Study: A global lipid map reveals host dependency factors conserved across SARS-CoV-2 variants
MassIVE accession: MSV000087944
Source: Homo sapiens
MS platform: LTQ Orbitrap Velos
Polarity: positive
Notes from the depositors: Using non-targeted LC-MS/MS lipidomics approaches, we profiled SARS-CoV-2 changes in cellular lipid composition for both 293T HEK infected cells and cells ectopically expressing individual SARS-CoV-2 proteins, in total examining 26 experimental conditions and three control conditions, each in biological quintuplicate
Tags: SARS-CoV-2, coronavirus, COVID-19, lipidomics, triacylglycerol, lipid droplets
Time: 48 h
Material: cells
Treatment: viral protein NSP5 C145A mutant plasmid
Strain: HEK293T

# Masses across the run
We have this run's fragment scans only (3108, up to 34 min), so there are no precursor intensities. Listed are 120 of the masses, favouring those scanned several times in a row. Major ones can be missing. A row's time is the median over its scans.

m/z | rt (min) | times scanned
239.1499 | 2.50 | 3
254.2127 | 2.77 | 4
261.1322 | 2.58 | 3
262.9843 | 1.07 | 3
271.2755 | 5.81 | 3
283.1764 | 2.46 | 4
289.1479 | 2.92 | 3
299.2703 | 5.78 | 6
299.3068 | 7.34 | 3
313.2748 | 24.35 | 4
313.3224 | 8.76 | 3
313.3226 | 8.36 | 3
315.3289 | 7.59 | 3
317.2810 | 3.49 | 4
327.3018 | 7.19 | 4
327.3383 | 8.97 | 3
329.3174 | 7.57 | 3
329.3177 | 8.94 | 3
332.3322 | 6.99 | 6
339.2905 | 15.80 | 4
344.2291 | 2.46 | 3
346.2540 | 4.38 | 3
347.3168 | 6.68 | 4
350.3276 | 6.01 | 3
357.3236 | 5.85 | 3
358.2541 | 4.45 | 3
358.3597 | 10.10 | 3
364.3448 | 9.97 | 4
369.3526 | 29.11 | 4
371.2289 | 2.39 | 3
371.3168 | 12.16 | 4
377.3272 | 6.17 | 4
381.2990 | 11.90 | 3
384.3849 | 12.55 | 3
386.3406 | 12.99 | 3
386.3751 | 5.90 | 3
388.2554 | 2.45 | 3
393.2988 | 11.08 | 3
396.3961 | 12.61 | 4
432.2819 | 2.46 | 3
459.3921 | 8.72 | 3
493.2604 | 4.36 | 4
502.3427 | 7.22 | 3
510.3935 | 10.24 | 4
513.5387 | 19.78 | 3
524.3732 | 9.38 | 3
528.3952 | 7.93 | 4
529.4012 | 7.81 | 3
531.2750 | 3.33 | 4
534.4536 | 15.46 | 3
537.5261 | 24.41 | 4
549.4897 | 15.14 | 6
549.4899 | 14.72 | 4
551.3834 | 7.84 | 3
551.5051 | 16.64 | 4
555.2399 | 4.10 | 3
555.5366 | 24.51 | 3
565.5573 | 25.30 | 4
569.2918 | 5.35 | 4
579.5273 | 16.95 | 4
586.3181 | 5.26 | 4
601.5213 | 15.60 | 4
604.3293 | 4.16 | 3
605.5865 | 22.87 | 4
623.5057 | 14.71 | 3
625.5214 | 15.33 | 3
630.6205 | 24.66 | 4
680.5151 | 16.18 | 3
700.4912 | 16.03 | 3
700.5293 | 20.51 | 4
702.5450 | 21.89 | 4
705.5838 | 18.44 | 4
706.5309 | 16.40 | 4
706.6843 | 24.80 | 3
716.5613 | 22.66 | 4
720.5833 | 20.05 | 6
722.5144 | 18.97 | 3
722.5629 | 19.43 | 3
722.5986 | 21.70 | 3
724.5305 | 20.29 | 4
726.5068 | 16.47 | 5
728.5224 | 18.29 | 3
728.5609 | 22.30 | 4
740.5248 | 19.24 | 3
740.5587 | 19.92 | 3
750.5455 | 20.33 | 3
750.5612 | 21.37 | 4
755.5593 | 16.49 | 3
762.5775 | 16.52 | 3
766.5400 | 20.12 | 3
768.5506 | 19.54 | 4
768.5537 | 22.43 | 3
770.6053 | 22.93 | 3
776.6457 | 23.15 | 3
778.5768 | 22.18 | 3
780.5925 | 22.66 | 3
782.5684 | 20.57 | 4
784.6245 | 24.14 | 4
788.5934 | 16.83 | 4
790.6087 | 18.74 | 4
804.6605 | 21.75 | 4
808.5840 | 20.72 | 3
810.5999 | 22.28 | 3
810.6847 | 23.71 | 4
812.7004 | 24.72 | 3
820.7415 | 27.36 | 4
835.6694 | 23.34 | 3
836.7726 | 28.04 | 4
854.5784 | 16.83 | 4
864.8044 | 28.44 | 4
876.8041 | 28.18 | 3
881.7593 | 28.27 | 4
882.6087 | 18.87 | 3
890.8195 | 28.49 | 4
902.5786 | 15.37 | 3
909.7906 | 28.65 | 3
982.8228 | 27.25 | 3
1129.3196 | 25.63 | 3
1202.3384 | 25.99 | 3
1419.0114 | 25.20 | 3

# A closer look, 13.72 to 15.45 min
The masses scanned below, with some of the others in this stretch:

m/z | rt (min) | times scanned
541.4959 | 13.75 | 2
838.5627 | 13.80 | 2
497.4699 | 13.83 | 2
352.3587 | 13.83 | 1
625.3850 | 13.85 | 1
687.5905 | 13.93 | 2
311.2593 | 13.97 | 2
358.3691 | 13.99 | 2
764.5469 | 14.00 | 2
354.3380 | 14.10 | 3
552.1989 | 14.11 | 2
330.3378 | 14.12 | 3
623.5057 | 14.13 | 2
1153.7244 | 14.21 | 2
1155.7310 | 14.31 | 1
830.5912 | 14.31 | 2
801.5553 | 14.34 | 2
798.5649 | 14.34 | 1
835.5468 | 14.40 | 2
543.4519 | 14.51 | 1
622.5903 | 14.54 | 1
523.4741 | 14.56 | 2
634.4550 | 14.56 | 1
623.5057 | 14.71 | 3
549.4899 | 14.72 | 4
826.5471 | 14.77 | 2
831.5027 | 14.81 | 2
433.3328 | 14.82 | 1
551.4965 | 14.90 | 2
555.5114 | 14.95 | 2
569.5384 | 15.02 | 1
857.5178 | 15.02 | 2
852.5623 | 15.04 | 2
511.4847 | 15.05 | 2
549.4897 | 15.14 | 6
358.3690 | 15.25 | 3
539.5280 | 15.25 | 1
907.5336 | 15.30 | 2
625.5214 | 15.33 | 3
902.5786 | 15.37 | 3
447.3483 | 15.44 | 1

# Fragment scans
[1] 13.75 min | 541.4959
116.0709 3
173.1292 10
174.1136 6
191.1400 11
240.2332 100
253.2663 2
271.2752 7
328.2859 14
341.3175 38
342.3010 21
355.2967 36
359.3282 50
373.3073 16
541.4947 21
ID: C32H65N2O4+; most likely C32H64N2O4 as [M+H]+. No structure assigned. Likely class: Fatty Acyls.
Fragment ions: 541.4947 precursor; 373.3073 C20H41N2O4+; 359.3282 C20H43N2O3+; 355.2967 C20H39N2O3+; 342.3010 C20H40NO3+; 341.3175 C20H41N2O2+; 328.2859 C19H38NO3+; 271.2752 C16H35N2O+; 240.2332 C15H30NO+; 191.1400 C8H19N2O3+; 174.1136 C8H16NO3+; 173.1292 C8H17N2O2+

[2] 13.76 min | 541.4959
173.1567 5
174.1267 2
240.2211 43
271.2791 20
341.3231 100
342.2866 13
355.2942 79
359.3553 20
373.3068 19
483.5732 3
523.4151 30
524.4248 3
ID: Ion formula C32H65N2O4+; adduct and structure open. This scan alone may not settle the call.

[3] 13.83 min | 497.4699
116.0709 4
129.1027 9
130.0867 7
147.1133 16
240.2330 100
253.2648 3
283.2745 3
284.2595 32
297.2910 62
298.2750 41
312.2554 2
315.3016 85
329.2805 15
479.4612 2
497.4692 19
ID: C30H61N2O3+; most likely C30H60N2O3 as [M+H]+. No structure assigned. Likely class: Fatty Acyls.
Fragment ions: 497.4692 precursor; 329.2805 C18H37N2O3+; 315.3016 C18H39N2O2+; 298.2750 C18H36NO2+; 297.2910 C18H37N2O+; 284.2595 C17H34NO2+; 240.2330 C15H30NO+; 147.1133 C6H15N2O2+; 130.0867 C6H12NO2+; 129.1027 C6H13N2O+

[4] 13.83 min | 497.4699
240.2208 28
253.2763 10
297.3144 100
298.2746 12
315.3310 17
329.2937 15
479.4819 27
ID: Ion formula C30H61N2O3+; adduct and structure open. This scan alone may not settle the call.

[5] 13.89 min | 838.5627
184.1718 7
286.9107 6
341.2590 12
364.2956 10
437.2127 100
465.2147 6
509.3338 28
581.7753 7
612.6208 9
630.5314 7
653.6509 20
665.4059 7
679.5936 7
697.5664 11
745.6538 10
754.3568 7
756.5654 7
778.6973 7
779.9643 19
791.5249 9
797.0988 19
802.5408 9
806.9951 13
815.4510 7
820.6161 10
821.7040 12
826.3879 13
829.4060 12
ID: Best ion formula, uncertain: C46H81NO10P+.

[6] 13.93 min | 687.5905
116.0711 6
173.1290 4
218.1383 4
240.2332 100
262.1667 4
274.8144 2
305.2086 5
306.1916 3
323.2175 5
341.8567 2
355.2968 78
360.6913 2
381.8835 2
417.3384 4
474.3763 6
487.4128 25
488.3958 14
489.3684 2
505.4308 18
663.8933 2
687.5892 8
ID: Small ions: 116.0711 C5H10NO2+. Formula candidates: C39H79N2O7+, score 0.46. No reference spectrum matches.

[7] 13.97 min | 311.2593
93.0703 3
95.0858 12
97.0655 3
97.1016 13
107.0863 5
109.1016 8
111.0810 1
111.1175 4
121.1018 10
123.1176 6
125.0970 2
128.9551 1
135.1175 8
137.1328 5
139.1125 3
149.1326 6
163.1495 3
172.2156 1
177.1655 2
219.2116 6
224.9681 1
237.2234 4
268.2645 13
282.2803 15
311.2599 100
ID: Ion formula C19H35O3+; adduct and structure open.
Fragment ions: 311.2599 precursor; 219.2116 C16H27+; 163.1495 C12H19+; 149.1326 C11H17+; 139.1125 C9H15O+; 137.1328 C10H17+; 135.1175 C10H15+; 125.0970 C8H13O+; 123.1176 C9H15+; 121.1018 C9H13+; 111.1175 C8H15+; 111.0810 C7H11O+; 109.1016 C8H13+; 107.0863 C8H11+; 97.1016 C7H13+; 97.0655 C6H9O+; 95.0858 C7H11+; 93.0703 C7H9+

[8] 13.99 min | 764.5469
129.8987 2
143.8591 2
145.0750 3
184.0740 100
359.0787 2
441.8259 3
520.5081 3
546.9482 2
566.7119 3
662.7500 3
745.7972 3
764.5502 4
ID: A weak lead: PS 34:0, C40H78NO10P, [M+H]+.
Fragment ions: 764.5502 precursor; 184.0740 C5H15NO4P+

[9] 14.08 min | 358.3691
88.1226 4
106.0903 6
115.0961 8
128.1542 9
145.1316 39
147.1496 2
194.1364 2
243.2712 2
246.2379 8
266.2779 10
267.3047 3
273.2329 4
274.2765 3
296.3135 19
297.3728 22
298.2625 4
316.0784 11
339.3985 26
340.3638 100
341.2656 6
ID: Best ion formula, uncertain: C22H48NO2+.

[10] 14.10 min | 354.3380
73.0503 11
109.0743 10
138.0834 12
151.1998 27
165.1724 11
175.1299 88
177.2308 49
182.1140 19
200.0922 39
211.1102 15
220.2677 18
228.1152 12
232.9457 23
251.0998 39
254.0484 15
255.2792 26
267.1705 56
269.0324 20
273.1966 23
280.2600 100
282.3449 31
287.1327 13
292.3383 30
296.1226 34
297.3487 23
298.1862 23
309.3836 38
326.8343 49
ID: Best ion formula, uncertain: C22H44NO2+. Much of the strong signal is not assigned to this ion.

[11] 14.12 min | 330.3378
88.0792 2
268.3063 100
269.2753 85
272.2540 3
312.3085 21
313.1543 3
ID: Best ion formula, uncertain: C20H44NO2+. Much of the strong signal is not assigned to this ion.

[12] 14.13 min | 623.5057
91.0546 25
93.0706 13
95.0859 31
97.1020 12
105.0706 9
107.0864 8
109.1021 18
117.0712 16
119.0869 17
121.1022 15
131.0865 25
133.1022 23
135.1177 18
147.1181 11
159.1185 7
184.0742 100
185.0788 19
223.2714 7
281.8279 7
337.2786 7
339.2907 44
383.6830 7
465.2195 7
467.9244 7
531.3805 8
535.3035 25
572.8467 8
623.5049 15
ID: Small ions: 135.1177 C10H15+, 131.0865 C10H11+, 109.1021 C8H13+, 105.0706 C8H9+, 97.1020 C7H13+, 95.0859 C7H11+, 93.0706 C7H9+, 91.0546 C7H7+. Possible markers: 91.0546 (benzyl or tropylium). No formula scored well. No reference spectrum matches.

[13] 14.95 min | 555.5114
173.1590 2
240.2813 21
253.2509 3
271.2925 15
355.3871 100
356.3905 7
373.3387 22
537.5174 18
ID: Best ion formula, uncertain: C33H67N2O4+. This scan alone may not settle the call.

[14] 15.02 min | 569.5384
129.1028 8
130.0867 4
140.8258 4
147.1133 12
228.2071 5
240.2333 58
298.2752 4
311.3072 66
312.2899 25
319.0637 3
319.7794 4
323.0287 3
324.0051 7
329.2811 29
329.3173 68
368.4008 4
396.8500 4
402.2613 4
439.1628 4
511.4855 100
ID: Small ions: 147.1133 C6H15N2O2+, 129.1028 C6H13N2O+. Formula candidates: C33H69N4O3+, score 0.15. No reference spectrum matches.

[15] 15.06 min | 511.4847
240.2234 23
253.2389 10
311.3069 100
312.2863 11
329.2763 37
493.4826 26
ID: Best ion formula, uncertain: C31H63N2O3+.
Fragment ions: 311.3069 C19H39N2O+

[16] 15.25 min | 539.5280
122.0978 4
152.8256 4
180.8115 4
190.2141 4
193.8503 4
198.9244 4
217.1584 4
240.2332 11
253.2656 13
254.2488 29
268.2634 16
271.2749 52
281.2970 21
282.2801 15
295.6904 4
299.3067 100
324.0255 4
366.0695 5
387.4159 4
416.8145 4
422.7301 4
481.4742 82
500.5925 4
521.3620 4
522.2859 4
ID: Formula candidates: C32H67N4O2+, score 0.19. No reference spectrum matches.

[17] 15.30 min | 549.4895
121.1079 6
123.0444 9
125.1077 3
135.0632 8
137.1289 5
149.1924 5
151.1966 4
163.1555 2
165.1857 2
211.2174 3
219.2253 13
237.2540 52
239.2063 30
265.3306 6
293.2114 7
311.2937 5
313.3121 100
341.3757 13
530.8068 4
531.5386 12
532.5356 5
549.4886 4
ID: Best ion formula, uncertain: C35H65O4+.

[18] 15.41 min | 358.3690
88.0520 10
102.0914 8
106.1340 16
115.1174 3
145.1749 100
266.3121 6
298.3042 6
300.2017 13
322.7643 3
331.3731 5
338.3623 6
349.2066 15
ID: Best ion formula, uncertain: C22H48NO2+. Much of the strong signal is not assigned to this ion.

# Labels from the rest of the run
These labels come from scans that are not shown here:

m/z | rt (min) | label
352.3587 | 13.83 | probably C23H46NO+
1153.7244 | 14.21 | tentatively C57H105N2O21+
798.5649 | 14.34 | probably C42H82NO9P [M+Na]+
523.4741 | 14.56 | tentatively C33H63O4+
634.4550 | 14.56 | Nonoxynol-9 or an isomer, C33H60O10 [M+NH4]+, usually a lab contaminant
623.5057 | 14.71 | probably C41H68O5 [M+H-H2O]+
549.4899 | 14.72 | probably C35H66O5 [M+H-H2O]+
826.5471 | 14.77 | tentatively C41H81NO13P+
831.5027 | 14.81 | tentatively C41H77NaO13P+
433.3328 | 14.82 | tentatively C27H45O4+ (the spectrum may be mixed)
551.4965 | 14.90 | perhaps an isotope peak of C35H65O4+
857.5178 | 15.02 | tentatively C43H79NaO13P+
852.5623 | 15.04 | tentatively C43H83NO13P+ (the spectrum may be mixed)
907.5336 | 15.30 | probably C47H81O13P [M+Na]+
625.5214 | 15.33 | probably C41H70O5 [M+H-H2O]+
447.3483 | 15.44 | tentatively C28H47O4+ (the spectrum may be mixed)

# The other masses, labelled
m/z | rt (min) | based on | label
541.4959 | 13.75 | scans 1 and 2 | probably C32H64N2O4 [M+H]+
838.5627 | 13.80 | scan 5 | tentatively C46H81NO10P+
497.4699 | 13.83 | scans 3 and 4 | probably C30H60N2O3 [M+H]+
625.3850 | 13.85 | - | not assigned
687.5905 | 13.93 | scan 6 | not assigned
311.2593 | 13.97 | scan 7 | C19H35O3+
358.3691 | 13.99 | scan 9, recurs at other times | tentatively C22H48NO2+ (perhaps background, or a peak's tail)
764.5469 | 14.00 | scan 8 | tentatively PS 34:0, C40H78NO10P [M+H]+
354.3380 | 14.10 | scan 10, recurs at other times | tentatively C22H44NO2+ (the spectrum may be mixed) (perhaps background, or a peak's tail)
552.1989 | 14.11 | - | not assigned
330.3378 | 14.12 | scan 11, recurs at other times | tentatively C20H44NO2+ (the spectrum may be mixed) (perhaps background, or a peak's tail)
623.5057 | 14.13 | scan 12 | not assigned
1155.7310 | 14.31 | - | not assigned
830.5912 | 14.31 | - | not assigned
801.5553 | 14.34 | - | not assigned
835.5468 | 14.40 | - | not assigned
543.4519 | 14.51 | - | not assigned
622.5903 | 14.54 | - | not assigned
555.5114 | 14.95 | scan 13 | tentatively C33H67N2O4+
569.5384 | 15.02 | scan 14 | not assigned
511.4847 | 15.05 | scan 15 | tentatively C31H63N2O3+
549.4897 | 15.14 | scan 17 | tentatively C35H65O4+
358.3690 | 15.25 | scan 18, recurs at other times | tentatively C22H48NO2+ (the spectrum may be mixed) (perhaps background, or a peak's tail)
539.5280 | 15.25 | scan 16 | not assigned
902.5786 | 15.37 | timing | probably [M+NH4]+ of the molecule that gives 907.5336 (C47H81O13P)

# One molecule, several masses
- At 15.30 min, 2 masses probably come from one molecule, C47H81O13P: 907.5336 [M+Na]+ and 902.5786 [M+NH4]+.